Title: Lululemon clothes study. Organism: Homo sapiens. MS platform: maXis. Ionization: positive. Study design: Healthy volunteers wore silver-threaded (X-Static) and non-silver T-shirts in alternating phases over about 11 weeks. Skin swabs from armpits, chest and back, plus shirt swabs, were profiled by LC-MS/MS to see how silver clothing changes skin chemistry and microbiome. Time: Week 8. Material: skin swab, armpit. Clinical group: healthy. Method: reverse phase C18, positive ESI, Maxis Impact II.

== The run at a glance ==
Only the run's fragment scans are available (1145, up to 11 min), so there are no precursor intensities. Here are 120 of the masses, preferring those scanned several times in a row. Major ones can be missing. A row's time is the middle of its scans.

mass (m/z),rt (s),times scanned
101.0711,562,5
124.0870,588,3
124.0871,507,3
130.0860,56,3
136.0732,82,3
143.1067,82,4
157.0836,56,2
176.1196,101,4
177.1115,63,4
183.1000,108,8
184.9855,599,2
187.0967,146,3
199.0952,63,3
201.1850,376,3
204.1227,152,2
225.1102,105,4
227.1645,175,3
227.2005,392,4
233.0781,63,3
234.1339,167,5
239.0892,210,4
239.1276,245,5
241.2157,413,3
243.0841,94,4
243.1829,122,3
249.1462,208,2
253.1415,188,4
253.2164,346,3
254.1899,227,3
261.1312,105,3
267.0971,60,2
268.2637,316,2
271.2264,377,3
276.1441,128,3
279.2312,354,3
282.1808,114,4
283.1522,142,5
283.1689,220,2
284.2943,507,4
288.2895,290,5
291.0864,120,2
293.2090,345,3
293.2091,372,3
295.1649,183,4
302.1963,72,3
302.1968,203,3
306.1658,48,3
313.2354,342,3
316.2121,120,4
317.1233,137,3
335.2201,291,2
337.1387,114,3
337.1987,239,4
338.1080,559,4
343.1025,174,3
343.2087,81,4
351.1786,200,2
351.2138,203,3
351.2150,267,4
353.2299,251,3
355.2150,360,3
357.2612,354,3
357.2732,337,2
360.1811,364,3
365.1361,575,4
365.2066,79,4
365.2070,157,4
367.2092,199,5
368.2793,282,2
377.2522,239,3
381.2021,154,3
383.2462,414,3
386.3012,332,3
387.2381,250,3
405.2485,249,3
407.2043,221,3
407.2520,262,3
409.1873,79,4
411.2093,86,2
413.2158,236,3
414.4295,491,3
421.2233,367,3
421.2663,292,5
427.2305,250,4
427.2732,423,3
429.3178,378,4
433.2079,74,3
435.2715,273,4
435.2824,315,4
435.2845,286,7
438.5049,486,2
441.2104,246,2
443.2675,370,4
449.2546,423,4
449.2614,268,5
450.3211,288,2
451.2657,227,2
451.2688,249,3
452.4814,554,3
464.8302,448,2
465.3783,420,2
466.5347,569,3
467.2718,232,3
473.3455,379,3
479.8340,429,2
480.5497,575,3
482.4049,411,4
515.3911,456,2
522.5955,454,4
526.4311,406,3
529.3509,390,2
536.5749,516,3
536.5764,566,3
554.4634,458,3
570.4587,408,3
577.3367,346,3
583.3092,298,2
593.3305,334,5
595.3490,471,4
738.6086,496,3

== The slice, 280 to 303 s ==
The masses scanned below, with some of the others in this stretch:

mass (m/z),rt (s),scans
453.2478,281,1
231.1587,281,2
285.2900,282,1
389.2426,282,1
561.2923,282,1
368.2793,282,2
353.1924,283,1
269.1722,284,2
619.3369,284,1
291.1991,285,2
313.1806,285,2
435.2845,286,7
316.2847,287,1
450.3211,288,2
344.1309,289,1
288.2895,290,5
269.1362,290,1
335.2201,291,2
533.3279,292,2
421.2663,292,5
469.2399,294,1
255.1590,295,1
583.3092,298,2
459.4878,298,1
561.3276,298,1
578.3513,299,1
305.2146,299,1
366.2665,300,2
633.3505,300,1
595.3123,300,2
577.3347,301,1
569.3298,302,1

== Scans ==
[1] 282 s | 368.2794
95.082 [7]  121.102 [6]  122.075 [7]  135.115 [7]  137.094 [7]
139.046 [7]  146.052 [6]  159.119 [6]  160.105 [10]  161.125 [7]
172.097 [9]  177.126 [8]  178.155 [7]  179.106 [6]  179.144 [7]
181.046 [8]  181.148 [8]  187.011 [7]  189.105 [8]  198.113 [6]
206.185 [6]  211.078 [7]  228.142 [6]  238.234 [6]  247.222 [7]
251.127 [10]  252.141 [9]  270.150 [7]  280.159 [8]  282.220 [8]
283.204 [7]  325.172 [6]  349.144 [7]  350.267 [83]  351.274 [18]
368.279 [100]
Tentative composition C21H38NO4+. Estimated probability 0.54.
Peak formulas, by exact mass:
- m/z 121.102 C9H13+
- m/z 172.097 C8H14NO3+
- m/z 177.126 C12H17O+
- m/z 179.106 C11H15O2+
- m/z 179.144 C12H19O+
- m/z 198.113 C10H16NO3+
- m/z 282.220 C20H28N+
- m/z 283.204 C20H27O+
- m/z 350.267 C21H36NO3+ loss of H2O
- m/z 368.279 C21H38NO4+ (precursor)

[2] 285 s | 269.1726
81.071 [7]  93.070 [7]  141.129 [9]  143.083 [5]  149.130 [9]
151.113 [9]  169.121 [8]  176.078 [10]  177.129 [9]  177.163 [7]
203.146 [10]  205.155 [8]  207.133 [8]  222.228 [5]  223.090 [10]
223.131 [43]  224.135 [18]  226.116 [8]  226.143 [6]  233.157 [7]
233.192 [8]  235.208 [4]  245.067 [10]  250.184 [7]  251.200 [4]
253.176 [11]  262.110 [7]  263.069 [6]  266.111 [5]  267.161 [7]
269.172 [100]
Mass differences fit C2H6O to 223.131. Fragments with one fitting formula: 151.113 C10H15O+, 81.071 C6H9+. Formula: undetermined. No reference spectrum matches.

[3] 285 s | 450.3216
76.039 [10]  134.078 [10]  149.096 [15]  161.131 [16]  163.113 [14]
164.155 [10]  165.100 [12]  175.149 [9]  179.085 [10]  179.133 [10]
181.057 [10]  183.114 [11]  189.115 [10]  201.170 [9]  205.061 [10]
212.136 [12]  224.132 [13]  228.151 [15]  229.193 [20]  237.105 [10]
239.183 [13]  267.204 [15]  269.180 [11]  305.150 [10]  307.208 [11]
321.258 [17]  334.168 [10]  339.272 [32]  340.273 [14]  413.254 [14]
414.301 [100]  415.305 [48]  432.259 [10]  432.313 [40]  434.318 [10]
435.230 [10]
Likely formula C26H43NO5 ([M+H]+, ion C26H44NO5+). Estimated probability 0.89. Likely class: Steroids and steroid derivatives.
Peak formulas, by exact mass:
- m/z 76.039 C2H6NO2+
- m/z 149.096 C10H13O+
- m/z 161.131 C12H17+
- m/z 163.113 C11H15O+
- m/z 175.149 C13H19+
- m/z 179.085 C14H11+
- m/z 229.193 C17H25+
- m/z 321.258 C24H33+
- m/z 339.272 C24H35O+
- m/z 414.301 C26H40NO3+ loss of 2 H2O
- m/z 432.313 C26H42NO4+ loss of H2O

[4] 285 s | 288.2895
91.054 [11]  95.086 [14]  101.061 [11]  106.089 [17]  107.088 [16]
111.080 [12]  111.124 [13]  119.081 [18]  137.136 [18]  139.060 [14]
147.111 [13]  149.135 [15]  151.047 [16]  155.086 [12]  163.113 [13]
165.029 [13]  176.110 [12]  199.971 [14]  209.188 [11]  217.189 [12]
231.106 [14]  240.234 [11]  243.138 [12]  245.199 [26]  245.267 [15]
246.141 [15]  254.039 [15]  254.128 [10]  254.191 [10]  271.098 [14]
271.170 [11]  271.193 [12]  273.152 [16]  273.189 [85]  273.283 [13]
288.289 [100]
The ion is C17H38NO2+. A better scan would help confirm this. Much of the strong signal is not assigned to this ion.

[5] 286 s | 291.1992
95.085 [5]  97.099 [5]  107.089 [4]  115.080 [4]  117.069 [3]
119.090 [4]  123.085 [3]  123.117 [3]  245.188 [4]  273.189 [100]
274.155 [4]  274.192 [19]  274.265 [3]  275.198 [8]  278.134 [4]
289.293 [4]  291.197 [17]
Likely formula C15H30O3S ([M+H]+, ion C15H31O3S+). A better scan would help confirm this. Estimated probability 0.72.
Peak formulas, by exact mass:
- m/z 95.085 C7H11+
- m/z 119.090 C6H15S+
- m/z 273.189 C15H29O2S+ loss of H2O
- m/z 291.197 C15H31O3S+ (precursor)

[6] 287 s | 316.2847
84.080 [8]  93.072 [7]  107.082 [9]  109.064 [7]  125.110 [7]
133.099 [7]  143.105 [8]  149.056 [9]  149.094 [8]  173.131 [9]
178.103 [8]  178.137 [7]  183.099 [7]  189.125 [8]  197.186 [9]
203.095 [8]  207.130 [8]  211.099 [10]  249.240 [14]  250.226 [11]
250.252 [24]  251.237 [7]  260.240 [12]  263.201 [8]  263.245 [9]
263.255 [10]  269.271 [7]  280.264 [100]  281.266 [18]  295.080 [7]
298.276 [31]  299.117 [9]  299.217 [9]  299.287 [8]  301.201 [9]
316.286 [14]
The ion is C18H38NO3+. Estimated probability 0.91.
Peak formulas, by exact mass:
- m/z 84.080 C5H10N+
- m/z 93.072 C7H9+
- m/z 109.064 C7H9O+
- m/z 149.094 C10H13O+
- m/z 173.131 C13H17+
- m/z 250.252 C17H32N+
- m/z 251.237 C17H31O+
- m/z 280.264 C18H34NO+ loss of 2 H2O
- m/z 298.276 C18H36NO2+ loss of H2O
- m/z 316.286 C18H38NO3+ (precursor)

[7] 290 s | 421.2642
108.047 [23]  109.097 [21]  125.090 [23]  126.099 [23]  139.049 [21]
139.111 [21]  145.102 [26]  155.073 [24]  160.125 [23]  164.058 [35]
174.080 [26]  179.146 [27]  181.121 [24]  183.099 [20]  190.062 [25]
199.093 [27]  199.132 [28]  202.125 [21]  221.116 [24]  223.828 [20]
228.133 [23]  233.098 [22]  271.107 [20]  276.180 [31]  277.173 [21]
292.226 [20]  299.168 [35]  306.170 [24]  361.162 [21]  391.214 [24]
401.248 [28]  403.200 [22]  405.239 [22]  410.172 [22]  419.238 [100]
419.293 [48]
Formula: undetermined. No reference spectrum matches.

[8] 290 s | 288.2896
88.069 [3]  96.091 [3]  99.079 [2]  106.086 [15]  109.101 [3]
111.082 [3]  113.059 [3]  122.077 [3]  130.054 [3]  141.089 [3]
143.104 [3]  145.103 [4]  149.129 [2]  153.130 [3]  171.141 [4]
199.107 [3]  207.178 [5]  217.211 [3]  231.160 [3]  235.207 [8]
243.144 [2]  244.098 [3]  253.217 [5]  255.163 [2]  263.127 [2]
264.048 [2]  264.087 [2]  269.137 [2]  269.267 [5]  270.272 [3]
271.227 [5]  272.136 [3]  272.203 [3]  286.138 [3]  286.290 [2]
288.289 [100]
Tentative composition C17H38NO2+.

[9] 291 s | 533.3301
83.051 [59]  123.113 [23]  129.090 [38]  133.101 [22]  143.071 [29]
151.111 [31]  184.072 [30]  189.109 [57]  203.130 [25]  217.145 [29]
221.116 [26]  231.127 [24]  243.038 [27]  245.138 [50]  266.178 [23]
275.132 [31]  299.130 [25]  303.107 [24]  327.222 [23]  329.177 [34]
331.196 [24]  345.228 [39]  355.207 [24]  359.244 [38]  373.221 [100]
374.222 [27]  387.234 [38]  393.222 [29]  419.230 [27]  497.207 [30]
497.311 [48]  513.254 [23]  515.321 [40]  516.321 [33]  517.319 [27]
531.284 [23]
Mass differences fit H2O to 515.321, 2 H2O to 497.311. Formula: undetermined. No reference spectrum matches.

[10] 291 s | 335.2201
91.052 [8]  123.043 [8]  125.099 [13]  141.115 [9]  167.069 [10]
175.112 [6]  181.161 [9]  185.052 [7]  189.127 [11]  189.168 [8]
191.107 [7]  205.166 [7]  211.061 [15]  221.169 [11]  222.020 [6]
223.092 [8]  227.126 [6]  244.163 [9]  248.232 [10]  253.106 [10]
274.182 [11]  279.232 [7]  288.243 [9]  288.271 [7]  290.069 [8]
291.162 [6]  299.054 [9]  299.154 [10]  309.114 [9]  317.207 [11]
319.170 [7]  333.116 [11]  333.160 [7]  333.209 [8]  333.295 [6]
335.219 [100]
Tentative composition C20H31O4+. A better scan would help confirm this.

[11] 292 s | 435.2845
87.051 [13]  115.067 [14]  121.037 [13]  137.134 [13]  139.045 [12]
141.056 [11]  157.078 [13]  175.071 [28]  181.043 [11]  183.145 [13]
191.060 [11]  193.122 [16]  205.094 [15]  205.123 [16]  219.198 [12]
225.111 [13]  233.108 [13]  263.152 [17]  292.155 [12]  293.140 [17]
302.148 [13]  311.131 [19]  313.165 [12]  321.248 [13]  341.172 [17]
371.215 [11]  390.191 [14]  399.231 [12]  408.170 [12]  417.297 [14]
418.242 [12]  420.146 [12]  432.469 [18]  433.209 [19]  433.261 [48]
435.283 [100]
Fragments with one fitting formula: 137.134 C10H17+. Formula: undetermined. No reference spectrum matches.

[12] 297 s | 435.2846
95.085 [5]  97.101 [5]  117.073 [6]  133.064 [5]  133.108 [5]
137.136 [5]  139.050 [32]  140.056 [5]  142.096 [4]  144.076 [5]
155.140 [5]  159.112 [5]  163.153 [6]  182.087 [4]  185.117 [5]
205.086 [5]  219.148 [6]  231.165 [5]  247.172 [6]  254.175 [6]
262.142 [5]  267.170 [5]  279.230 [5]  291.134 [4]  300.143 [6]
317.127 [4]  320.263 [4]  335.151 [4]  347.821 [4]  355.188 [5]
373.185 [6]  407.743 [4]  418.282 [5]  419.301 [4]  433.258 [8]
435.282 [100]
Fragments with one fitting formula: 97.101 C7H13+. Formula: undetermined. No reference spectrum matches.

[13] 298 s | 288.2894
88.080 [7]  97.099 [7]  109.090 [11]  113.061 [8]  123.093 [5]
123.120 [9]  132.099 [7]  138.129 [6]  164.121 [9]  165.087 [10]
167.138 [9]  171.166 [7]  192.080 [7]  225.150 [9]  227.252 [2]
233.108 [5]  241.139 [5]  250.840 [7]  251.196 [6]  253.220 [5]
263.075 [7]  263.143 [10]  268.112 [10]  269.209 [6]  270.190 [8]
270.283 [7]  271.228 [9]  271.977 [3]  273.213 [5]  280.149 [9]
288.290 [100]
Tentative composition C17H38NO2+.

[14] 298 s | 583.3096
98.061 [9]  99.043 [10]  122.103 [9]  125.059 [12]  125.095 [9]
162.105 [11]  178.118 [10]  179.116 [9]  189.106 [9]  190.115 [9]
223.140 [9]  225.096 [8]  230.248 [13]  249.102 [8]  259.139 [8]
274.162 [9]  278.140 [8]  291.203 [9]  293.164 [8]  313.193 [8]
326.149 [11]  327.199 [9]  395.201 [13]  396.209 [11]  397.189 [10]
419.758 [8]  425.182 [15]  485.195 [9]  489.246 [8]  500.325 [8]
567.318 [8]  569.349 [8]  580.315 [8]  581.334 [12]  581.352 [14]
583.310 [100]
Tentative composition C28H48NaO11+. Another ion of the same compound would help confirm this.

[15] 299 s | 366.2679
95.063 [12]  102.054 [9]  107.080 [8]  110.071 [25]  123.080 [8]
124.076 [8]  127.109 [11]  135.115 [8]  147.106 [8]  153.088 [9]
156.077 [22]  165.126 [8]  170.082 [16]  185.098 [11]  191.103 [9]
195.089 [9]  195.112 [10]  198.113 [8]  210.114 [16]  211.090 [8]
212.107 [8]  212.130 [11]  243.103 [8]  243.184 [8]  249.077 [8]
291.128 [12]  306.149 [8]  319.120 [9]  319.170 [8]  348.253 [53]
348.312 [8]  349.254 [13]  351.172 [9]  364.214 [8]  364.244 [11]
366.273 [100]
Fragments with one fitting formula: 107.080 C3H11N2O2+, 102.054 C4H8NO2+. Candidate ion formulas, none certain: C21H36NO4+ 0.10. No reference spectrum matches.

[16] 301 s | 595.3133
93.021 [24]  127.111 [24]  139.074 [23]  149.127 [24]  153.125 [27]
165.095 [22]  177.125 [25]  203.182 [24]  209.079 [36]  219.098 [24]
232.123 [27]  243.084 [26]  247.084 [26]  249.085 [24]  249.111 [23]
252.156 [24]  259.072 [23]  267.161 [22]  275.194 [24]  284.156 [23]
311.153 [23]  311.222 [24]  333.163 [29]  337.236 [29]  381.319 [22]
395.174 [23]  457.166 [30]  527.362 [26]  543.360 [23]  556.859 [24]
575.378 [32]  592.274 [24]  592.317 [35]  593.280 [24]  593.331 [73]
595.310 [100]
Tentative composition C29H48NaO11+. Another ion of the same compound would help confirm this.

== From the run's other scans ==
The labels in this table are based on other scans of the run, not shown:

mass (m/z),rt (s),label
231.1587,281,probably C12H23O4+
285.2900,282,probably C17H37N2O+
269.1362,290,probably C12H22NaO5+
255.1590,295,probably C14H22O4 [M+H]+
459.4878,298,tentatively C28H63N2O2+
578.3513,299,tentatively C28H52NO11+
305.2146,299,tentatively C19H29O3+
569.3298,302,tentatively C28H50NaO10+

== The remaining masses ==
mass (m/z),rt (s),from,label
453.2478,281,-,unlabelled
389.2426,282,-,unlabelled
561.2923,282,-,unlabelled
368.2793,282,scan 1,tentatively C21H38NO4+
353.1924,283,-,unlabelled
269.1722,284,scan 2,unlabelled
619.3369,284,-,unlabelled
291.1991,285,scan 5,probably C15H30O3S [M+H]+
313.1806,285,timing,probably [M+Na]+ of the molecule that gives 291.1991 (C15H30O3S)
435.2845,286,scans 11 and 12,unlabelled
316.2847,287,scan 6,C18H38NO3+
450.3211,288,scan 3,probably C26H43NO5 [M+H]+
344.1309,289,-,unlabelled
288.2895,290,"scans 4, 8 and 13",probably C17H38NO2+ (the spectrum may be mixed)
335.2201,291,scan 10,tentatively C20H31O4+
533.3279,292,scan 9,unlabelled
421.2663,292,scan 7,unlabelled
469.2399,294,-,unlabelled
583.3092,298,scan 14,tentatively C28H48NaO11+
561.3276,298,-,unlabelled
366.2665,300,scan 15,unlabelled
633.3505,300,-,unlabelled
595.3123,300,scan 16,tentatively C29H48NaO11+
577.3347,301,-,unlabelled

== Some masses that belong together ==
- At 285 s, 2 masses probably come from one molecule, C15H30O3S: 291.1991 [M+H]+ and 313.1806 [M+Na]+.